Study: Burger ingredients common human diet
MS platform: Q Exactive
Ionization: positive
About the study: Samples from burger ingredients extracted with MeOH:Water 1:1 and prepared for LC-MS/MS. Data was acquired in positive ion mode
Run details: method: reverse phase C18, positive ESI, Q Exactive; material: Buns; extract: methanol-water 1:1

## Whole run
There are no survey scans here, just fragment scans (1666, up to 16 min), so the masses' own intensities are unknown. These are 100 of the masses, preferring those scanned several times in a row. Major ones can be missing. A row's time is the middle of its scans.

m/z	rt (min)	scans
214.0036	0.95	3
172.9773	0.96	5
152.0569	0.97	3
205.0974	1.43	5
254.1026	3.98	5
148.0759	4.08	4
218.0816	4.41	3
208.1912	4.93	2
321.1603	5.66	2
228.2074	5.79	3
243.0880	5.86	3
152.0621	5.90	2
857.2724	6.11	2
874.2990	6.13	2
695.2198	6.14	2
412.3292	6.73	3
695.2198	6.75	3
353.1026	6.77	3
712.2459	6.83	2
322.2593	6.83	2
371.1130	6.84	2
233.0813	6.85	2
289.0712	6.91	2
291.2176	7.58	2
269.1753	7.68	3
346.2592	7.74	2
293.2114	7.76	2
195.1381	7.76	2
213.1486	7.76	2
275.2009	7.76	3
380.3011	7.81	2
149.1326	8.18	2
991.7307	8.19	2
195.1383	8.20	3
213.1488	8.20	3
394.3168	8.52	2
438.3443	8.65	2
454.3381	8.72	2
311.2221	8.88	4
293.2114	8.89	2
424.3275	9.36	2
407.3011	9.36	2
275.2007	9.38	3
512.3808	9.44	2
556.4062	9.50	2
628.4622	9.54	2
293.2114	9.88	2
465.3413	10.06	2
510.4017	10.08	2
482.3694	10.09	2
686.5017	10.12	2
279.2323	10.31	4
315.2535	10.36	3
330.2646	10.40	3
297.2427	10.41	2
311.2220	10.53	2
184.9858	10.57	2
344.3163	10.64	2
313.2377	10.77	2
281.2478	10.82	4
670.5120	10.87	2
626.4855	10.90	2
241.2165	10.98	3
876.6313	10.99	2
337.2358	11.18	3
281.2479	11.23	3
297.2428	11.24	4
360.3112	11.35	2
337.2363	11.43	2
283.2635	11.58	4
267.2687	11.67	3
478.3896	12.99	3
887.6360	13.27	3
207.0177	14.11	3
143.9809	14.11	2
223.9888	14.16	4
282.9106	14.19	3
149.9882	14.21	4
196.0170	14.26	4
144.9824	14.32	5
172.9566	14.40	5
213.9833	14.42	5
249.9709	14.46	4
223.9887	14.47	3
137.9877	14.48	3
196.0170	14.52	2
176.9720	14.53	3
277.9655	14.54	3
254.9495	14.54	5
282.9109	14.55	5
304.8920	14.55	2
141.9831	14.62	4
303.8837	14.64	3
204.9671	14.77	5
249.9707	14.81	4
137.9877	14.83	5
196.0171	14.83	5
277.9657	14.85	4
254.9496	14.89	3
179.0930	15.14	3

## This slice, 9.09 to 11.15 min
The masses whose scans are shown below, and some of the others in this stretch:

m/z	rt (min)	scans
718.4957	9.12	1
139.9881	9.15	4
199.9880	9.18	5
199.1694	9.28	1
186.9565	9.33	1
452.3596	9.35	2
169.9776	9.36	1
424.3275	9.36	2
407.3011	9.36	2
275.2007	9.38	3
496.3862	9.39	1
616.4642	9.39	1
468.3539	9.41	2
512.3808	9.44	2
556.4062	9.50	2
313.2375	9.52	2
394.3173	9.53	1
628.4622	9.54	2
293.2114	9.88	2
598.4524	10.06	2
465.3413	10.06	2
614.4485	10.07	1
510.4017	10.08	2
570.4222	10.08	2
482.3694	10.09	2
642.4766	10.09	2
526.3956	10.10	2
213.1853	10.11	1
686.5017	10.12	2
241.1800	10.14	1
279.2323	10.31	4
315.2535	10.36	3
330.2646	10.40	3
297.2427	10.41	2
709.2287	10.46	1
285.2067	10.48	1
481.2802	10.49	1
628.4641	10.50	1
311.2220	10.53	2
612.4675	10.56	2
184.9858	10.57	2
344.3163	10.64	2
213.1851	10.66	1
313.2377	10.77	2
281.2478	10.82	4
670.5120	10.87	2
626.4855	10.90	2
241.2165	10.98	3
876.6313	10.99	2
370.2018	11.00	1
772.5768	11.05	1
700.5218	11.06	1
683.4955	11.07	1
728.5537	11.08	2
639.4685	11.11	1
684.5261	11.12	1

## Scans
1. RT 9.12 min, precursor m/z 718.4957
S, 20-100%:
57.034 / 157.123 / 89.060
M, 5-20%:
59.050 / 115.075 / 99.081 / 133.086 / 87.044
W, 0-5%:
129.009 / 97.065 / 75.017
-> Formula candidates: C34H72NO14+, score 0.56. If right, neutral C34H68O14, [M+NH4]+. If C34H72NO14+: assigned ions: 157.123 C9H17O2+, 133.086 C6H13O3+, 115.075 C6H11O2+, 99.081 C6H11O+, 89.060 C4H9O2+, 87.044 C4H7O2+, 59.050 C3H7O+, 57.034 C3H5O+.

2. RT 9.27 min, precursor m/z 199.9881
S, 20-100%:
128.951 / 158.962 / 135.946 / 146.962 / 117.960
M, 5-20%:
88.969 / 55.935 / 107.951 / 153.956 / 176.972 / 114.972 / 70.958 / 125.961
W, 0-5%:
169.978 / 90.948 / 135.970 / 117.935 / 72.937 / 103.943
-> Likely inorganic or metal-containing ion. (p = 0.80)

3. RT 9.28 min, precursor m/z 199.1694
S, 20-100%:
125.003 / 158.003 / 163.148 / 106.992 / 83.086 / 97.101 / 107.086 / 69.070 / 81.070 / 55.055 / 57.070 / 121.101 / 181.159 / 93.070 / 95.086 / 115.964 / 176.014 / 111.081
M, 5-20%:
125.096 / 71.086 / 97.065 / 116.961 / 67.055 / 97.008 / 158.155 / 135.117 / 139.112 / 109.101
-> Ion formula C12H23O2+; adduct and structure open. (p = 1.00).
Peak formulas, by exact mass:
181.159 = C12H21O+ loss of H2O
163.148 = C12H19+ loss of 2 H2O
139.112 = C9H15O+ loss of C3H8O
135.117 = C10H15+
125.096 = C8H13O+ loss of C4H10O
121.101 = C9H13+
111.081 = C7H11O+ loss of C5H12O
109.101 = C8H13+ loss of C4H10O2
107.086 = C8H11+
97.101 = C7H13+
97.065 = C6H9O+
95.086 = C7H11+
93.070 = C7H9+
83.086 = C6H11+
81.070 = C6H9+
71.086 = C5H11+
69.070 = C5H9+
67.055 = C5H7+
57.070 = C4H9+
55.055 = C4H7+

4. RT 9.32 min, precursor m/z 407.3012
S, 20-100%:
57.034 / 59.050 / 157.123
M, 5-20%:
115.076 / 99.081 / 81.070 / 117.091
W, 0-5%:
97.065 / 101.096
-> Tentatively C=CCOCC(C)OCC(C)OCC(C)OCC(C)OCC(C)OCC(C)O (C21H42O7, [M+H]+). (p = 0.55). Likely class: Organooxygen compounds.
Structure candidates for C21H42O7 [M+H]+, most likely first:
C=CCOCC(C)OCC(C)OCC(C)OCC(C)OCC(C)OCC(C)O (0.55)
something else (0.45)
Peak formulas, by exact mass:
157.123 = C9H17O2+
117.091 = C6H13O2+
115.076 = C6H11O2+
99.081 = C6H11O+
81.070 = C6H9+
59.050 = C3H7O+
57.034 = C3H5O+

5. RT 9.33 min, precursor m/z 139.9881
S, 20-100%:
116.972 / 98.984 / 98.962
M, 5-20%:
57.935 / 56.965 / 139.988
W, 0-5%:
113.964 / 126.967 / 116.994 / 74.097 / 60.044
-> Likely inorganic or metal-containing ion. (p = 0.80)

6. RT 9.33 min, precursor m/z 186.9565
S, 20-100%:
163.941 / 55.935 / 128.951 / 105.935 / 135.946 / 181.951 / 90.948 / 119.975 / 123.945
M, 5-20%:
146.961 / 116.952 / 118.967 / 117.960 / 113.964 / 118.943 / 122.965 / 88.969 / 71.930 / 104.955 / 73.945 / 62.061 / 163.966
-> Likely inorganic or metal-containing ion. (p = 0.80)

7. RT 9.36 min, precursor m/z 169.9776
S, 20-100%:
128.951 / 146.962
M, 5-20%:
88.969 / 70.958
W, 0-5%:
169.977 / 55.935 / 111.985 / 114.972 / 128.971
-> Likely inorganic or metal-containing ion. (p = 0.80)

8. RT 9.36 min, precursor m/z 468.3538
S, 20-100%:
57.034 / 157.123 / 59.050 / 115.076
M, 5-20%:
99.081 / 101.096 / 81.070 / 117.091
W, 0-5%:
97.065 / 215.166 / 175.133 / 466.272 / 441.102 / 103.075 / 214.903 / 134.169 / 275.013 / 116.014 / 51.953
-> Likely formula C23H46O8 ([M+NH4]+, ion C23H50NO8+). (p = 0.82). Likely class: Organooxygen compounds.
Peak formulas, by exact mass:
157.123 = C9H17O2+
117.091 = C6H13O2+
115.076 = C6H11O2+
101.096 = C6H13O+
99.081 = C6H11O+
97.065 = C6H9O+
81.070 = C6H9+
59.050 = C3H7O+
57.034 = C3H5O+

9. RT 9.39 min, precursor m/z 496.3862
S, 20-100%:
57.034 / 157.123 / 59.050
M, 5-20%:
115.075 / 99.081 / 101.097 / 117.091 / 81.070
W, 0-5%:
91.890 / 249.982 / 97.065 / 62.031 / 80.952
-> Small ions: 157.123 C9H17O2+, 117.091 C6H13O2+, 115.075 C6H11O2+, 101.097 C6H13O+, 99.081 C6H11O+, 81.070 C6H9+, 59.050 C3H7O+, 57.034 C3H5O+.

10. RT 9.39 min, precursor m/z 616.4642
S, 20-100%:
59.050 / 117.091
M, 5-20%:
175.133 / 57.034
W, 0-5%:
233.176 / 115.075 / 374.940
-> [M+NH4]+ of C30H62O11, probably PPG (10), CC(O)COC(C)COC(C)COC(C)COC(C)COC(C)COC(C)COC(C)COC(C)COC(C)CO. (p = 0.81). Likely class: Organooxygen compounds.
Structure candidates for C30H62O11 [M+NH4]+, most likely first:
PPG (10), CC(O)COC(C)COC(C)COC(C)COC(C)COC(C)COC(C)COC(C)COC(C)COC(C)CO (0.81)
CC(O)COC(C)COC(C)COC(C)COC(C)COCC(C)OCC(C)OCC(C)OCC(C)OCC(C)O (0.06)
something else (0.13)
Peak formulas, by exact mass:
175.133 = C9H19O3+
117.091 = C6H13O2+
59.050 = C3H7O+
57.034 = C3H5O+

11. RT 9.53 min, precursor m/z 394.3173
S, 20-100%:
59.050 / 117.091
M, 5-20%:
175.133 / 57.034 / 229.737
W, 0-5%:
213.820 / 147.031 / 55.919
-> Formula candidates: C20H44NO6+, score 0.72. If right, neutral C20H40O6, [M+NH4]+. If C20H44NO6+: fragment formulas: 175.133 C9H19O3+, 117.091 C6H13O2+, 59.050 C3H7O+, 57.034 C3H5O+.

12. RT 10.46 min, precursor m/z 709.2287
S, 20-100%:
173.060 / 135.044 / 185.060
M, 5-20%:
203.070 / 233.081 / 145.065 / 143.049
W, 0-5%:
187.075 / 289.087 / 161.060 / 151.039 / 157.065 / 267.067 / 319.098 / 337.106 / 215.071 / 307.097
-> Ion formula C40H37O12+; adduct and structure open. (p = 1.00).
Peak formulas, by exact mass:
289.087 = C19H13O3+
233.081 = C13H13O4+
203.070 = C12H11O3+
187.075 = C12H11O2+
185.060 = C12H9O2+
173.060 = C11H9O2+
145.065 = C10H9O+
143.049 = C10H7O+
135.044 = C8H7O2+

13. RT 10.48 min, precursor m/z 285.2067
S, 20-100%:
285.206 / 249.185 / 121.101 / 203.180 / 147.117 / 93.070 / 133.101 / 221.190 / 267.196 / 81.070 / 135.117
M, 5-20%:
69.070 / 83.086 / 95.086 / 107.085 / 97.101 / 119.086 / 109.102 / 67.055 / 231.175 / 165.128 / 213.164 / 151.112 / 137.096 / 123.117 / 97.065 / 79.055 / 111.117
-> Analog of Nephrosteranic acid (CCCCCCCCCCCC1OC(=O)C(C)C1C(=O)O); mass difference -14.0157, -CH2. Formula C16H28O4, [M+H]+. The link is tentative.
Peak formulas, by exact mass:
285.206 = C16H29O4+ precursor
267.196 = C16H27O3+ loss of H2O
249.185 = C16H25O2+ loss of 2 H2O
221.190 = C15H25O+ loss of CH2O2 + H2O
203.180 = C15H23+
151.112 = C10H15O+
147.117 = C11H15+
137.096 = C9H13O+
135.117 = C10H15+
133.101 = C10H13+
123.117 = C9H15+
121.101 = C9H13+
119.086 = C9H11+
109.102 = C8H13+
107.085 = C8H11+
97.101 = C7H13+
97.065 = C6H9O+
95.086 = C7H11+
93.070 = C7H9+
83.086 = C6H11+
81.070 = C6H9+
79.055 = C6H7+
69.070 = C5H9+
67.055 = C5H7+

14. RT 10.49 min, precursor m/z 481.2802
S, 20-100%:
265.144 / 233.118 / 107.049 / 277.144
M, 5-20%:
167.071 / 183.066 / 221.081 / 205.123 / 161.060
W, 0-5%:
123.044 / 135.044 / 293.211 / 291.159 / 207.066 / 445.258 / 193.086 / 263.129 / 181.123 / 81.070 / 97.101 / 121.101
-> Level 4: C26H41O8+.
Peak formulas, by exact mass:
277.144 = C16H21O4+
265.144 = C15H21O4+
233.118 = C14H17O3+
221.081 = C12H13O4+
205.123 = C13H17O2+
183.066 = C9H11O4+
167.071 = C9H11O3+
161.060 = C10H9O2+
135.044 = C8H7O2+
123.044 = C7H7O2+
107.049 = C7H7O+

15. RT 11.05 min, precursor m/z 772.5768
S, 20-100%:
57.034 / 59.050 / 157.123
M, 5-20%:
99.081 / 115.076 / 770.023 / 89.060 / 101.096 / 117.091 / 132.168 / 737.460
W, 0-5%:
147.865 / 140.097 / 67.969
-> Likely formula C39H78O13 ([M+NH4]+, ion C39H82NO13+). (p = 0.81).
Structure candidates for C39H78O13 [M+NH4]+, most likely first:
C=CCOCC(C)OCC(C)OCC(C)OCC(C)OCC(C)OCC(C)OCC(C)OCC(C)OCC(C)OCC(C)OCC(C)OCC(C)O (in silico) (0.13)
C=CCOC(C)COC(C)COC(C)COC(C)COC(C)COC(C)COC(C)COC(C)COC(C)COC(C)COC(C)COC(C)CO (in silico) (0.06)
something else (0.81)
Peak formulas, by exact mass:
157.123 = C9H17O2+
117.091 = C6H13O2+
115.076 = C6H11O2+
101.096 = C6H13O+
99.081 = C6H11O+
89.060 = C4H9O2+
59.050 = C3H7O+
57.034 = C3H5O+

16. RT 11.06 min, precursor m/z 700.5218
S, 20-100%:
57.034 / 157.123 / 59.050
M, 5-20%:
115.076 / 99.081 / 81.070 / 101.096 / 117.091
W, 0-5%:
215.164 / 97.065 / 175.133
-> Likely formula C35H70O12 ([M+NH4]+, ion C35H74NO12+). (p = 0.81). Likely class: Organooxygen compounds.
Peak formulas, by exact mass:
215.164 = C12H23O3+
157.123 = C9H17O2+
117.091 = C6H13O2+
115.076 = C6H11O2+
101.096 = C6H13O+
99.081 = C6H11O+
81.070 = C6H9+
59.050 = C3H7O+
57.034 = C3H5O+

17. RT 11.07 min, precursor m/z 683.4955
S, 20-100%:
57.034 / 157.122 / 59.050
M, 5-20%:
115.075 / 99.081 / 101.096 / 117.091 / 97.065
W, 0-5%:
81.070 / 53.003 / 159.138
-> Comes out with scan 16, and together they fit one molecule, C35H70O12, as [M+NH4]+ there and [M+H]+ here. That would make the ion C35H71O12+.
Peak formulas, by exact mass:
157.122 = C9H17O2+
117.091 = C6H13O2+
115.075 = C6H11O2+
101.096 = C6H13O+
99.081 = C6H11O+
97.065 = C6H9O+
81.070 = C6H9+
59.050 = C3H7O+
57.034 = C3H5O+

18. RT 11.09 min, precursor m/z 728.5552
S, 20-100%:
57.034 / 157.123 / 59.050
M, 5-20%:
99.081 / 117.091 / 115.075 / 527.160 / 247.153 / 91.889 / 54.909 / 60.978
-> Small ions: 157.123 C9H17O2+, 117.091 C6H13O2+, 115.075 C6H11O2+, 99.081 C6H11O+, 59.050 C3H7O+, 57.034 C3H5O+.

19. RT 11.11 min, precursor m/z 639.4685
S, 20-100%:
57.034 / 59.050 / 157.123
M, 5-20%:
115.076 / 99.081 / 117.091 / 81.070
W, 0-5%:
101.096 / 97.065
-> Ion formula probably C33H67O11+. (p = 0.66). Likely class: Organooxygen compounds.
Structure candidates, most likely first:
PPG (11), CC(O)COC(C)COC(C)COC(C)COC(C)COC(C)COC(C)COC(C)COC(C)COC(C)COC(C)CO as [M+H-H2O]+ (0.08)
C=CCOCC(C)OCC(C)OCC(C)OCC(C)OCC(C)OCC(C)OCC(C)OCC(C)OCC(C)OCC(C)O as [M+H]+ (in silico) (0.06)
C=CCOC(C)COC(C)COC(C)COC(C)COC(C)COC(C)COC(C)COC(C)COC(C)COC(C)CO as [M+H]+ (in silico) (0.06)
something else (0.80)
Peak formulas, by exact mass:
157.123 = C9H17O2+
117.091 = C6H13O2+
115.076 = C6H11O2+
101.096 = C6H13O+
99.081 = C6H11O+
97.065 = C6H9O+
81.070 = C6H9+
59.050 = C3H7O+
57.034 = C3H5O+

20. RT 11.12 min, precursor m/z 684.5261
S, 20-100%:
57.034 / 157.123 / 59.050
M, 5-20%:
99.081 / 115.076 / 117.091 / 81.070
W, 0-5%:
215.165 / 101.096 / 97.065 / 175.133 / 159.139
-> Likely formula C35H70O11 ([M+NH4]+, ion C35H74NO11+). (p = 0.90).
Peak formulas, by exact mass:
157.123 = C9H17O2+
117.091 = C6H13O2+
115.076 = C6H11O2+
99.081 = C6H11O+
81.070 = C6H9+
59.050 = C3H7O+
57.034 = C3H5O+

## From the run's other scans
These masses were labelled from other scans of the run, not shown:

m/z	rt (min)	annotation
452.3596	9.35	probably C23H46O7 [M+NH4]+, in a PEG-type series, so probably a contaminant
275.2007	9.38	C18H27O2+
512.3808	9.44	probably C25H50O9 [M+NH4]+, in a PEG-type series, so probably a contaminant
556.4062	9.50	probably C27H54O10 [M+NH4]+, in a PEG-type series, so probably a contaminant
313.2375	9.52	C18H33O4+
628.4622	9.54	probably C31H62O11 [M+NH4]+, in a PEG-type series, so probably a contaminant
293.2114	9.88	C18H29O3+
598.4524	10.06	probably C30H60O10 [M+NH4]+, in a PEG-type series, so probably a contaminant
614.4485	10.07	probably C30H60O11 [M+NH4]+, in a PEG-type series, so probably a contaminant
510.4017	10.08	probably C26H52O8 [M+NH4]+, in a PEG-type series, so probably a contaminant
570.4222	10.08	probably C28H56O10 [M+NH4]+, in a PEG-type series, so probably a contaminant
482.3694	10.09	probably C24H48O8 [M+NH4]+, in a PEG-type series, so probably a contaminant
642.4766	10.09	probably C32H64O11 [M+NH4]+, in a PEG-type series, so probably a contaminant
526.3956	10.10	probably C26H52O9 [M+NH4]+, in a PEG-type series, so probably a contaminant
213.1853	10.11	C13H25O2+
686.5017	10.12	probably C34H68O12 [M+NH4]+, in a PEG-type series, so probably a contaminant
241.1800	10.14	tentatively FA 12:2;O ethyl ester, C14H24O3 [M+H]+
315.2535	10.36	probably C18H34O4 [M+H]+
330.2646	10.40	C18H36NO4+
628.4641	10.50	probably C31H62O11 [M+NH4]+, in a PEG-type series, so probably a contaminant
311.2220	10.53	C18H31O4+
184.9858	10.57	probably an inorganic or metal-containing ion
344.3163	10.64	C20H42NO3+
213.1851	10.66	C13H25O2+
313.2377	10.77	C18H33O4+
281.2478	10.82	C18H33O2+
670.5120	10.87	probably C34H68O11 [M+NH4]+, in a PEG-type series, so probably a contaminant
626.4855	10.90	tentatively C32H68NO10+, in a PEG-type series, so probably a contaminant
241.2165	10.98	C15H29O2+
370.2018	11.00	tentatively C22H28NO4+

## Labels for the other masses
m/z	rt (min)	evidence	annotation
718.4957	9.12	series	likely an ethoxylated polymer, one of a series with steps of C2H4O
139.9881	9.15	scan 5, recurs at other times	probably an inorganic or metal-containing ion (perhaps background, or a peak's tail)
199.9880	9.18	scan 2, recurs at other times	probably an inorganic or metal-containing ion (perhaps background, or a peak's tail)
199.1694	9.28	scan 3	C12H23O2+
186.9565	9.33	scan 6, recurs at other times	probably an inorganic or metal-containing ion (perhaps background, or a peak's tail)
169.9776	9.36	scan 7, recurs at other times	probably an inorganic or metal-containing ion (perhaps background, or a peak's tail)
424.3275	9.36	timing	probably [M+NH4]+ of the molecule that gives 407.3011 (tentatively C=CCOCC(C)OCC(C)OCC(C)OCC(C)OCC(C)OCC(C)O), usually a lab contaminant
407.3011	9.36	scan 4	tentatively C=CCOCC(C)OCC(C)OCC(C)OCC(C)OCC(C)OCC(C)O, C21H42O7 [M+H]+, usually a lab contaminant
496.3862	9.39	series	likely an ethoxylated polymer, one of a series with steps of C2H4O
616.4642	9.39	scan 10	likely PPG (10), C30H62O11 [M+NH4]+, usually a lab contaminant
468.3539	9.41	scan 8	probably C23H46O8 [M+NH4]+, in a PEG-type series, so probably a contaminant
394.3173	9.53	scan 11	unknown
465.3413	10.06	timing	probably [M+H]+ of the molecule that gives 482.3694 (C24H48O8), in a PEG-type series, so probably a contaminant
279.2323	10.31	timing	probably [M+H-2H2O]+ of the molecule that gives 315.2535 (C18H34O4)
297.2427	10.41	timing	probably [M+H-H2O]+ of the molecule that gives 315.2535 (C18H34O4)
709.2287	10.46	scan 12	C40H37O12+
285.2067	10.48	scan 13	probably C16H28O4 [M+H]+
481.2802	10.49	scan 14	C26H41O8+
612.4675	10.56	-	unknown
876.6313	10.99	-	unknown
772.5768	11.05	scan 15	probably C39H78O13 [M+NH4]+
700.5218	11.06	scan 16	probably C35H70O12 [M+NH4]+
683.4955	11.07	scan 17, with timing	probably [M+H]+ of the molecule that gives 700.5218 (C35H70O12)
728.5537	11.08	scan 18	unknown
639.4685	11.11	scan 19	tentatively C33H67O11+
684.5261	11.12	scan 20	probably C35H70O11 [M+NH4]+

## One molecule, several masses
- At 9.36 min, 2 masses probably come from one molecule, tentatively C=CCOCC(C)OCC(C)OCC(C)OCC(C)OCC(C)OCC(C)O (C21H42O7), usually a lab contaminant: 407.3011 [M+H]+ and 424.3275 [M+NH4]+.
- At 10.09 min, 2 masses probably come from one molecule, C24H48O8, in a PEG-type series, so probably a contaminant: 482.3694 [M+NH4]+ and 465.3413 [M+H]+.
- At 10.36 min, 3 masses probably come from one molecule, C18H34O4: 315.2535 [M+H]+, 297.2427 [M+H-H2O]+ and 279.2323 [M+H-2H2O]+.
- At 11.06 min, 2 masses probably come from one molecule, C35H70O12: 700.5218 [M+NH4]+ and 683.4955 [M+H]+.